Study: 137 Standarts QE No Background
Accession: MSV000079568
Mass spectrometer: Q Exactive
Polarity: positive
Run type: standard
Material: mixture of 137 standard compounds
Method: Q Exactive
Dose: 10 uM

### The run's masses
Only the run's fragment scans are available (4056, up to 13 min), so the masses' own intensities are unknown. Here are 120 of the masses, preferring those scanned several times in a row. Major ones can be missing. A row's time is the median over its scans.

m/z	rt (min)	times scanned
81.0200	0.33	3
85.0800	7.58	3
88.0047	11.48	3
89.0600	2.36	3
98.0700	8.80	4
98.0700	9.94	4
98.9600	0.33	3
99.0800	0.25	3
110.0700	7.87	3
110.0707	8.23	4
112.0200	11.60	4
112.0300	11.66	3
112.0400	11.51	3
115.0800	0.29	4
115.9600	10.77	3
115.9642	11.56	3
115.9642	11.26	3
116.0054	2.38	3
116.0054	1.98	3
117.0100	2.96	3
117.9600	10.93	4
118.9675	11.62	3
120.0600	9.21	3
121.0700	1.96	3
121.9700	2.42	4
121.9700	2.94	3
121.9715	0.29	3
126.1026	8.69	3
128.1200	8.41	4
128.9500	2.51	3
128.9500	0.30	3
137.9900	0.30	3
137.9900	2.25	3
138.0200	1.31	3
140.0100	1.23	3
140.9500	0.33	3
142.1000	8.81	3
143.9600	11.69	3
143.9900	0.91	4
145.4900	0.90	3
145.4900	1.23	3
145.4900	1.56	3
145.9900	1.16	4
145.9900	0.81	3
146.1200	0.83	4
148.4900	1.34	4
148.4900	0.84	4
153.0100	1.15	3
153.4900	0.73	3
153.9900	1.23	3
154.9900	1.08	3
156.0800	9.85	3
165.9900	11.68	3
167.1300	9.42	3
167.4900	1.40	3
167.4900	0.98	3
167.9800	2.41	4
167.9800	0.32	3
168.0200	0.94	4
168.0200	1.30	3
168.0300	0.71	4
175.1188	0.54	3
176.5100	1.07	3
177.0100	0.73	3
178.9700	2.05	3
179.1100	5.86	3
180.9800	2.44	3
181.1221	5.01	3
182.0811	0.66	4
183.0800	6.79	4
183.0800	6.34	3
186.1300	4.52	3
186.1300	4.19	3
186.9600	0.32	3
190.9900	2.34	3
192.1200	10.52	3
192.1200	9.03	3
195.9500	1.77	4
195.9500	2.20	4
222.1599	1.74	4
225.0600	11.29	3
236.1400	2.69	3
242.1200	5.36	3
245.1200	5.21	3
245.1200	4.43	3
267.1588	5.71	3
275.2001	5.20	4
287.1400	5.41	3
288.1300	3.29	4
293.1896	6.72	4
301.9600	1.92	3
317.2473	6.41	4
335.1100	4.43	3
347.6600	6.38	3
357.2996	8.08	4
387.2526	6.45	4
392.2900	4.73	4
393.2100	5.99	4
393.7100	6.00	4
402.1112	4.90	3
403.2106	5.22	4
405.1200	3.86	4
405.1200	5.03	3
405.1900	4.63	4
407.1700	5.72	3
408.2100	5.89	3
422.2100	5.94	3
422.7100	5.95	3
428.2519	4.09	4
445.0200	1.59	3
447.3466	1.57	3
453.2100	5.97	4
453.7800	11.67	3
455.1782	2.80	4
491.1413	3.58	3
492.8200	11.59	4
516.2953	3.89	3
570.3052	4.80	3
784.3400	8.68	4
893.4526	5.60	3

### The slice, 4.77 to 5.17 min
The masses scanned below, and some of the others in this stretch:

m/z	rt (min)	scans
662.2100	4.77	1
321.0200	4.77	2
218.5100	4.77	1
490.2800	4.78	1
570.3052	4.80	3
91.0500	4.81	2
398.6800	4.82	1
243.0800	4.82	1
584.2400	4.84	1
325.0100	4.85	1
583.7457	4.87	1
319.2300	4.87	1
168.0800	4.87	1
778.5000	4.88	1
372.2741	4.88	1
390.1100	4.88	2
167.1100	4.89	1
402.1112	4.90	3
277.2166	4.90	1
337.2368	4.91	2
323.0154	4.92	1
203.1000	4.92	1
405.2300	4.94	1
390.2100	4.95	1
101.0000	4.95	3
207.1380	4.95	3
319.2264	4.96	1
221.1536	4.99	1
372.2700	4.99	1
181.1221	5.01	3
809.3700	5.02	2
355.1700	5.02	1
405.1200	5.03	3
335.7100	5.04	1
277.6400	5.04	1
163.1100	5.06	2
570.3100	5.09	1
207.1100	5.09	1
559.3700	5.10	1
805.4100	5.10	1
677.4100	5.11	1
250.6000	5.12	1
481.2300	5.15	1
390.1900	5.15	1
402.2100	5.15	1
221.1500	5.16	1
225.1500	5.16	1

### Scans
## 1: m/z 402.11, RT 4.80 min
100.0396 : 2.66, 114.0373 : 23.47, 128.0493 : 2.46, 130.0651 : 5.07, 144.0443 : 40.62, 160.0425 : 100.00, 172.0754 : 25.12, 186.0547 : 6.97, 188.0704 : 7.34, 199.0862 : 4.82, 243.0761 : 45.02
Putatively oxacillin (C19H19N3O5S, [M+H]+): Cc1onc(-c2ccccc2)c1C(=O)NC1C(=O)N2C1SC(C)(C)C2C(=O)O.
Fragment ions:
243.0761 = C13H11N2O3+ (loss of C6H9NO2S)
199.0862 = C12H11N2O+
188.0704 = C11H10NO2+ from *C(=O)c1c(-c2ccccc2)noc1C
172.0754 = C11H10NO+
160.0425 = C6H10NO2S+
144.0443 = C9H6NO+
130.0651 = C9H8N+
128.0493 = C9H6N+
114.0373 = C5H8NS+
100.0396 = C4H6NO2+

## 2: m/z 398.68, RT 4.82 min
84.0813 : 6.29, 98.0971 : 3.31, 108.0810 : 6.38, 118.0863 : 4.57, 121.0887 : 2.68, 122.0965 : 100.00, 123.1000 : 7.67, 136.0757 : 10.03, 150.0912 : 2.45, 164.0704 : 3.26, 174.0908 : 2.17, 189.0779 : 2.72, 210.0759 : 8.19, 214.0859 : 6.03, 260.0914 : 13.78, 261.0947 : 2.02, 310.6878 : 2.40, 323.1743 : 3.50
Small ions: 136.0757 C8H10NO+, 122.0965 C8H12N+, 108.0810 C7H10N+, 84.0813 C5H10N+. Formula: undetermined. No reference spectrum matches.

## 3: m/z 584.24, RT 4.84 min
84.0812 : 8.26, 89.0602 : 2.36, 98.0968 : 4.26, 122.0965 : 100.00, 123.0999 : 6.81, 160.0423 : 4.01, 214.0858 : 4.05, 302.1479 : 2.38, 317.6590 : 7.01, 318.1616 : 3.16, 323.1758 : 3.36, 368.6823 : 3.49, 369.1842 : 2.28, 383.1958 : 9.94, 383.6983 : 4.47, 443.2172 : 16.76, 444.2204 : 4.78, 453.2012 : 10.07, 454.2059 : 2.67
Small ions: 122.0965 C8H12N+, 84.0812 C5H10N+. Formula: undetermined. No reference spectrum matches.

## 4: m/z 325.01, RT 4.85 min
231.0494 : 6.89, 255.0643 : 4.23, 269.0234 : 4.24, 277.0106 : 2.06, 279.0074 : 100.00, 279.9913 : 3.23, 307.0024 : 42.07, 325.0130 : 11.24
Formula: undetermined. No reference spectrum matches.

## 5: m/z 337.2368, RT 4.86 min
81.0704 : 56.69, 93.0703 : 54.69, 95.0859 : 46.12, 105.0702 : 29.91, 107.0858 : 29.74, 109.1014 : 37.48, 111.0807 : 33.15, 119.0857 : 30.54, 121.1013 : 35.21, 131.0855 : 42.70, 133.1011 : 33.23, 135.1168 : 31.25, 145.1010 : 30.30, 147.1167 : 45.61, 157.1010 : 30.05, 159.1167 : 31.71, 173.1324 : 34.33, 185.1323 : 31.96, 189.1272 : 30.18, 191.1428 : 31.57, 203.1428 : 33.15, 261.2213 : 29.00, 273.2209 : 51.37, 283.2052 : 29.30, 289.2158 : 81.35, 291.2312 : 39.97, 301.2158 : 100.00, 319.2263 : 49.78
Level 2: alprostadil | C20H34O5 | [M+H-H2O]+ | CCCCCC(O)C=CC1C(O)CC(=O)C1CCCCCCC(=O)O.
Fragment ions:
319.2263 = C20H31O3+ (loss of H2O)
301.2158 = C20H29O2+ (loss of 2 H2O)
291.2312 = C19H31O2+ (loss of CH2O2)
289.2158 = C19H29O2+ (loss of CH4O2)
283.2052 = C20H27O+ (loss of 3 H2O)
273.2209 = C19H29O+ (loss of CH2O2 + H2O)
261.2213 = C18H29O+ (loss of C2H4O3)
203.1428 = C14H19O+ (loss of C6H14O3)
191.1428 = C13H19O+ (loss of C7H14O3)
189.1272 = C13H17O+ (loss of C7H16O3)
185.1323 = C14H17+
173.1324 = C13H17+ (loss of C7H16O4)
159.1167 = C12H15+ (loss of C8H18O4)
157.1010 = C12H13+
147.1167 = C11H15+ (loss of C9H18O4)
145.1010 = C11H13+ (loss of C9H20O4)
135.1168 = C10H15+
133.1011 = C10H13+
131.0855 = C10H11+
121.1013 = C9H13+
119.0857 = C9H11+
111.0807 = C7H11O+
109.1014 = C8H13+
107.0858 = C8H11+
105.0702 = C8H9+
95.0859 = C7H11+
93.0703 = C7H9+
81.0704 = C6H9+

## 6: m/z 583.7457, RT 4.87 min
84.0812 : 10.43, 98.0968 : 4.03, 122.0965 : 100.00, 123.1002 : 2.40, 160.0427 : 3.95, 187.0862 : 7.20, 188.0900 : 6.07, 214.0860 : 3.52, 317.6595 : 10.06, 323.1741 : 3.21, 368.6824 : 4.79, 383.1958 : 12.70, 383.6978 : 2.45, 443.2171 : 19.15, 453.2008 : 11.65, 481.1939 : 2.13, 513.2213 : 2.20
Small ions: 122.0965 C8H12N+, 84.0812 C5H10N+. Formula: undetermined. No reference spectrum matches.

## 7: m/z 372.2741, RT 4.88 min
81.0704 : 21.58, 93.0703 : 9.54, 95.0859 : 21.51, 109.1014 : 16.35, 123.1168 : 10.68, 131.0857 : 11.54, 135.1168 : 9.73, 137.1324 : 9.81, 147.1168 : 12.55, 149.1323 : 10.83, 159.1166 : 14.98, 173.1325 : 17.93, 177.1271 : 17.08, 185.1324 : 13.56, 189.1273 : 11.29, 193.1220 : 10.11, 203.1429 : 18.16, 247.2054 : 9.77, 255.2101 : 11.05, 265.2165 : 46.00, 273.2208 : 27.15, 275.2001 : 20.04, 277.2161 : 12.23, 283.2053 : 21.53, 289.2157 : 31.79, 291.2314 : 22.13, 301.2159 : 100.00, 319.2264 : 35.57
Elutes with scan 5, and together they fit one molecule, C20H34O5, as [M+H-H2O]+ there and [M+NH4]+ here. C20H34O5, [M+NH4]+: alprostadil or an isomer (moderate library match). CCCCCC(O)C=CC1C(O)CC(=O)C1CCCCCCC(=O)O.
Fragment ions:
319.2264 = C20H31O3+ (loss of 2 H2O + NH3)
301.2159 = C20H29O2+
291.2314 = C19H31O2+
289.2157 = C19H29O2+
283.2053 = C20H27O+
277.2161 = C18H29O2+
275.2001 = C18H27O2+
273.2208 = C19H29O+
265.2165 = C17H29O2+ (loss of C3H9NO3)
255.2101 = C19H27+
203.1429 = C14H19O+
189.1273 = C13H17O+
185.1324 = C14H17+
177.1271 = C12H17O+
173.1325 = C13H17+
159.1166 = C12H15+
135.1168 = C10H15+
131.0857 = C10H11+
123.1168 = C9H15+
109.1014 = C8H13+
95.0859 = C7H11+
93.0703 = C7H9+
81.0704 = C6H9+

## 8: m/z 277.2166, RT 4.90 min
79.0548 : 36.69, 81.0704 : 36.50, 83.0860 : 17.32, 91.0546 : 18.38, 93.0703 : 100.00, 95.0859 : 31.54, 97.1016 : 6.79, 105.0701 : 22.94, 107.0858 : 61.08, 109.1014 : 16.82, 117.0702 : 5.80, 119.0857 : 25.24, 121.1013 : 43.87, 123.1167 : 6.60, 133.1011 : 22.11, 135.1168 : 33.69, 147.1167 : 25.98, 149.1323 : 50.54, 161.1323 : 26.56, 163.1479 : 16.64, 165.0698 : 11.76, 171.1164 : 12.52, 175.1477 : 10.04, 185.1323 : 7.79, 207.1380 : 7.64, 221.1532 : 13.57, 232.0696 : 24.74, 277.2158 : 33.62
C18H30O3, seen as [M+H-H2O]+: FA 18:3;O.
Fragment ions:
277.2158 = precursor
221.1532 = C14H21O2+ (loss of C4H8)
175.1477 = C13H19+ (loss of C5H10O2)
163.1479 = C12H19+ (loss of C6H10O2)
161.1323 = C12H17+ (loss of C6H12O2)
149.1323 = C11H17+ (loss of C7H12O2)
147.1167 = C11H15+ (loss of C7H14O2)
135.1168 = C10H15+ (loss of C8H14O2)
133.1011 = C10H13+ (loss of C8H16O2)
123.1167 = C9H15+ (loss of C9H14O2)
121.1013 = C9H13+ (loss of C9H16O2)
119.0857 = C9H11+ (loss of C9H18O2)
117.0702 = C9H9+ (loss of C9H20O2)
109.1014 = C8H13+ (loss of C10H16O2)
107.0858 = C8H11+ (loss of C10H18O2)
105.0701 = C8H9+ (loss of C10H20O2)
97.1016 = C7H13+ (loss of C11H16O2)
95.0859 = C7H11+ (loss of C11H18O2)
93.0703 = C7H9+ (loss of C11H20O2)
91.0546 = C7H7+ (loss of C11H22O2)
83.0860 = C6H11+ (loss of C12H18O2)
81.0704 = C6H9+ (loss of C12H20O2)
79.0548 = C6H7+ (loss of C12H22O2)

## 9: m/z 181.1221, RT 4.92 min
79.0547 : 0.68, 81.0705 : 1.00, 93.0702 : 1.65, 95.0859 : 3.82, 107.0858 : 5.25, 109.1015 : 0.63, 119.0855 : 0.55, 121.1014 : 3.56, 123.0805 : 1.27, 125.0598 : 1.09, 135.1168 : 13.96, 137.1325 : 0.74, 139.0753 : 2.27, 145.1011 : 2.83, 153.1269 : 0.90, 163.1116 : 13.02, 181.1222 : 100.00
C11H16O2, seen as [M+H]+. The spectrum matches Dihydroactinidiolide, C12(C)CCCC(C)(C)C1=CC(=O)O2 (MSI level 2).
Fragment ions:
181.1222 = precursor
163.1116 = C11H15O+ (loss of H2O)
153.1269 = C10H17O+ (loss of CO)
145.1011 = C11H13+ (loss of 2 H2O)
139.0753 = C8H11O2+ (loss of C3H6)
137.1325 = C10H17+ (loss of CO2)
135.1168 = C10H15+ (loss of CH2O2)
125.0598 = C7H9O2+ (loss of C4H8)
123.0805 = C8H11O+ (loss of C3H6O)
121.1014 = C9H13+ (loss of C2H4O2)
119.0855 = C9H11+ (loss of C2H6O2)
109.1015 = C8H13+ (loss of C3H4O2)
107.0858 = C8H11+ (loss of C3H6O2)
95.0859 = C7H11+ (loss of C4H6O2)
93.0702 = C7H9+ (loss of C4H8O2)
81.0705 = C6H9+ (loss of C5H8O2)

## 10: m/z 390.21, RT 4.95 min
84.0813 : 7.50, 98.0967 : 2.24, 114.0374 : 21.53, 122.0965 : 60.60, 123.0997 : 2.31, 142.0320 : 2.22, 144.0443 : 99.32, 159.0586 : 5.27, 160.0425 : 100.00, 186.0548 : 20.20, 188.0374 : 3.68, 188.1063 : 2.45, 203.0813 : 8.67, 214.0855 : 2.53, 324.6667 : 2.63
Small ions: 122.0965 C8H12N+, 84.0813 C5H10N+. Formula: undetermined. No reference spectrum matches.

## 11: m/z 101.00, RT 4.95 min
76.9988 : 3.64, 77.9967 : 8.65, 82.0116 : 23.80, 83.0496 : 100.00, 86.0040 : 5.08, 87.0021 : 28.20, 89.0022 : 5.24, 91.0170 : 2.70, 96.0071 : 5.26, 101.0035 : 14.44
Formula: undetermined. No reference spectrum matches.

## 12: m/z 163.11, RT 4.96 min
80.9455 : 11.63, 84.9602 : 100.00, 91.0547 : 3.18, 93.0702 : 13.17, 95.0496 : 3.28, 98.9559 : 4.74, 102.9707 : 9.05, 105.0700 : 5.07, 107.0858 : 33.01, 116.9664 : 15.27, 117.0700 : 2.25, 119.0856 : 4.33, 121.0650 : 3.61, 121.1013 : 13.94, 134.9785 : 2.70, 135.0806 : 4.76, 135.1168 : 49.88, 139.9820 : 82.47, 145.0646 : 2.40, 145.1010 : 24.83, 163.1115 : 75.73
Small ions: 145.1010 C11H13+, 135.1168 C10H15+, 121.1013 C9H13+, 107.0858 C8H11+, 105.0700 C8H9+, 93.0702 C7H9+. Formula: undetermined. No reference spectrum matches.

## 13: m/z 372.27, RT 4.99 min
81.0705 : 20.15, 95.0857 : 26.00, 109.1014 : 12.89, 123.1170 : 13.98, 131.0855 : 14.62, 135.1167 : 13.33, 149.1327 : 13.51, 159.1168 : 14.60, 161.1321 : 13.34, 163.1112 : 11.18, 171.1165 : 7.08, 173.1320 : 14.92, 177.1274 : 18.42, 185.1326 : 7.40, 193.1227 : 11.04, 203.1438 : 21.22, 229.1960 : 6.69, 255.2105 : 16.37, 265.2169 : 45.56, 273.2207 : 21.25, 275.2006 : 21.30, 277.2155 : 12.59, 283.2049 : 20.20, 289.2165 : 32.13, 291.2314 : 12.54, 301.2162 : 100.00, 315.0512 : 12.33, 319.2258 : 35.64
Small ions: 173.1320 C13H17+, 171.1165 C13H15+, 161.1321 C12H17+, 159.1168 C12H15+, 149.1327 C11H17+, 135.1167 C10H15+, 131.0855 C10H11+, 123.1170 C9H15+, 109.1014 C8H13+, 95.0857 C7H11+, 81.0705 C6H9+. Formula: undetermined. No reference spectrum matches.

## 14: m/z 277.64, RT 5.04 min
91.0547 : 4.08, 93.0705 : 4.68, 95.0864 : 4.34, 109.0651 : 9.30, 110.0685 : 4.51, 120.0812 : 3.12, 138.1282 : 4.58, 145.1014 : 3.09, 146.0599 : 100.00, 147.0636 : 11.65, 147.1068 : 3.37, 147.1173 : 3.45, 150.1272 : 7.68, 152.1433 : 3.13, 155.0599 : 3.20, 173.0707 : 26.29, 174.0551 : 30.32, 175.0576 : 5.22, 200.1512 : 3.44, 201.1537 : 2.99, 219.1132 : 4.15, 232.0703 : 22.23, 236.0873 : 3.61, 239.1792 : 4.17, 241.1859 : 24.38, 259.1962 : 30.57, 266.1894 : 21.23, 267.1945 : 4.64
Formula: undetermined. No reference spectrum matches.

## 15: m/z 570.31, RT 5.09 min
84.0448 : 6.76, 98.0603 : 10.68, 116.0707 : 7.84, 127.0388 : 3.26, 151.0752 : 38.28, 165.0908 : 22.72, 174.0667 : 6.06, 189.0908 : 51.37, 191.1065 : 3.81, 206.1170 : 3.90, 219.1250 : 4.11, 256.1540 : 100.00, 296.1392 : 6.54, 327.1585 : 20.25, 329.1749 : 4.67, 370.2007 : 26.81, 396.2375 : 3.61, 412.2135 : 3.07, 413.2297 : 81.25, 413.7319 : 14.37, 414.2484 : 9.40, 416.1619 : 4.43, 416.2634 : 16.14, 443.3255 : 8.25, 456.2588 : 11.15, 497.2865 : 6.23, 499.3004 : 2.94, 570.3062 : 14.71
Small ions: 116.0707 C5H10NO2+, 98.0603 C5H8NO+, 84.0448 C4H6NO+. Formula: undetermined. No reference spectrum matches.

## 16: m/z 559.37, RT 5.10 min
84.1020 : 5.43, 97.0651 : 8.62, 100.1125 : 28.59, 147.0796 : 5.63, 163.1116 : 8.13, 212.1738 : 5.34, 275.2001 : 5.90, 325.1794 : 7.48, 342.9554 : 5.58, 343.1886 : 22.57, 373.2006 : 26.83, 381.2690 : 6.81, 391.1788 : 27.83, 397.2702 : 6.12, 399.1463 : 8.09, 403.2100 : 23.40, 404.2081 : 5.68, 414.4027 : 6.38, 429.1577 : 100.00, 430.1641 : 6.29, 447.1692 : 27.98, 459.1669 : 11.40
Small ions: 100.1125 C6H14N+, 97.0651 C6H9O+. Formula: undetermined. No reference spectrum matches.

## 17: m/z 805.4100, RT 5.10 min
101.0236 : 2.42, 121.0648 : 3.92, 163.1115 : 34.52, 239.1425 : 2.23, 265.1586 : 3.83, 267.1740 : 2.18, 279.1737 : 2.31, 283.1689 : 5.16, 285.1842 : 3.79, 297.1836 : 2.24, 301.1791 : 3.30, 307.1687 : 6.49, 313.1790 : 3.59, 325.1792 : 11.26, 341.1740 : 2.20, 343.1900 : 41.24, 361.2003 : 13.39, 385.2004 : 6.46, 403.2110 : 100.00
Level 2: Cortisone acetate | C23H30O6 | [2M+H]+ | C1(=O)C=C2CCC3C(C(=O)CC4(C)C3CCC4(O)C(=O)COC(C)=O)C2(C)CC1 No standard was run, so an isomer is possible.
Fragment ions:
403.2110 = C23H31O6+
385.2004 = C23H29O5+
361.2003 = C21H29O5+ from *OCC(=O)C1(O)CCC2C3CCC4=CC(=O)CCC4(C)C3C(=O)CC21C
343.1900 = C21H27O4+ from *CC(=O)C1(O)CCC2C3CCC4=CC(=O)CCC4(C)C3C(=O)CC21C
325.1792 = C21H25O3+
313.1790 = C20H25O3+
307.1687 = C21H23O2+
301.1791 = C19H25O3+ from *C1(O)CCC2C3CCC4=CC(=O)CCC4(C)C3C(=O)CC21C
297.1836 = C20H25O2+
285.1842 = C19H25O2+
283.1689 = C19H23O2+
279.1737 = C20H23O+
267.1740 = C19H23O+
265.1586 = C19H21O+
239.1425 = C17H19O+
163.1115 = C11H15O+
121.0648 = C8H9O+
101.0236 = C4H5O3+ from *C(=O)COC(C)=O

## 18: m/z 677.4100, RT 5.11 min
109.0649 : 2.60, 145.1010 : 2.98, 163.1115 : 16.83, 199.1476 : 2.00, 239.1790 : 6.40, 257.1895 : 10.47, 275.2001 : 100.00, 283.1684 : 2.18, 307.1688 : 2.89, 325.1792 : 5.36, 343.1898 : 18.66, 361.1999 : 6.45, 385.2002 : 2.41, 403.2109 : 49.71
Formula: undetermined. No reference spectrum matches.

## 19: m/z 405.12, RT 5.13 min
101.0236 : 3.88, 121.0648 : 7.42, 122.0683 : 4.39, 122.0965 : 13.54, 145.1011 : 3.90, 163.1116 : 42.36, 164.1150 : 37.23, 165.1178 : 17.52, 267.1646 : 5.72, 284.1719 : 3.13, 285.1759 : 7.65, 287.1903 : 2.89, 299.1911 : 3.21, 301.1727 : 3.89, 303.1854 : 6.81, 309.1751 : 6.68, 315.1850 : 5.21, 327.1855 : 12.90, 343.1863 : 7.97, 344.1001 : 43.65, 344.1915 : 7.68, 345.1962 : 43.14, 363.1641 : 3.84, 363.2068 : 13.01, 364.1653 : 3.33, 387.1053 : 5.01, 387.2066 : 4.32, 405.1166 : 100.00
Small ions: 145.1011 C11H13+, 122.0965 C8H12N+, 121.0648 C8H9O+, 101.0236 C4H5O3+. Formula: undetermined. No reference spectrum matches.

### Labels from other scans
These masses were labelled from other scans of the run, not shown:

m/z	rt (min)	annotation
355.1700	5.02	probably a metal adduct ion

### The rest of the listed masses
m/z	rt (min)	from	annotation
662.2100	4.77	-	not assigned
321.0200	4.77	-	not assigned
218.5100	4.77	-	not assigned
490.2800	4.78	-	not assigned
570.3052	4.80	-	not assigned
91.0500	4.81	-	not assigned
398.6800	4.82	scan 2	not assigned
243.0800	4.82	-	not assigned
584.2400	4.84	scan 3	not assigned
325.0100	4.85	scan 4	not assigned
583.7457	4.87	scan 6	not assigned
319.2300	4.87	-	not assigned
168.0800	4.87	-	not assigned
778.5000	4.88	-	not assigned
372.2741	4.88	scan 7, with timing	probably [M+NH4]+ of the molecule that gives 337.2368 (putatively alprostadil)
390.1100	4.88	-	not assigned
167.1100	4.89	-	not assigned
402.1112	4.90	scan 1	putatively oxacillin, C19H19N3O5S [M+H]+
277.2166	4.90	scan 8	putatively FA 18:3;O, C18H30O3 [M+H-H2O]+
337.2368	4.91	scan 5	putatively alprostadil, C20H34O5 [M+H-H2O]+
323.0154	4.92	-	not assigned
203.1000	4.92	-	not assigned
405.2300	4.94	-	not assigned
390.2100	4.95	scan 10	not assigned
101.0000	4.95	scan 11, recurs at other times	not assigned (perhaps background, or a peak's tail)
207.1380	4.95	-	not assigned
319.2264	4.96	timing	probably [M+H-2H2O]+ of the molecule that gives 337.2368 (putatively alprostadil)
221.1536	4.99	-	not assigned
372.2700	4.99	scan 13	not assigned
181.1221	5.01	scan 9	putatively Dihydroactinidiolide, C11H16O2 [M+H]+
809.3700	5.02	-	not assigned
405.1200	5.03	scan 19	not assigned
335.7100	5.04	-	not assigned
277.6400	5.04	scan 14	not assigned
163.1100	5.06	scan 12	not assigned
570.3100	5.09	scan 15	not assigned
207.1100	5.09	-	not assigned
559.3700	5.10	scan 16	not assigned
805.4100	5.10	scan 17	putatively Cortisone acetate, C23H30O6 [2M+H]+
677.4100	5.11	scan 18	not assigned
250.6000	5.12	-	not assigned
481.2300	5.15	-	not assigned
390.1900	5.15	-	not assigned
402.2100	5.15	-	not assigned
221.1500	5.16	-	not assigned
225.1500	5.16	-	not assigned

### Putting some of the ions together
- At 4.91 min, 3 masses probably come from one molecule, putatively alprostadil (C20H34O5): 337.2368 [M+H-H2O]+, 372.2741 [M+NH4]+ and 319.2264 [M+H-2H2O]+.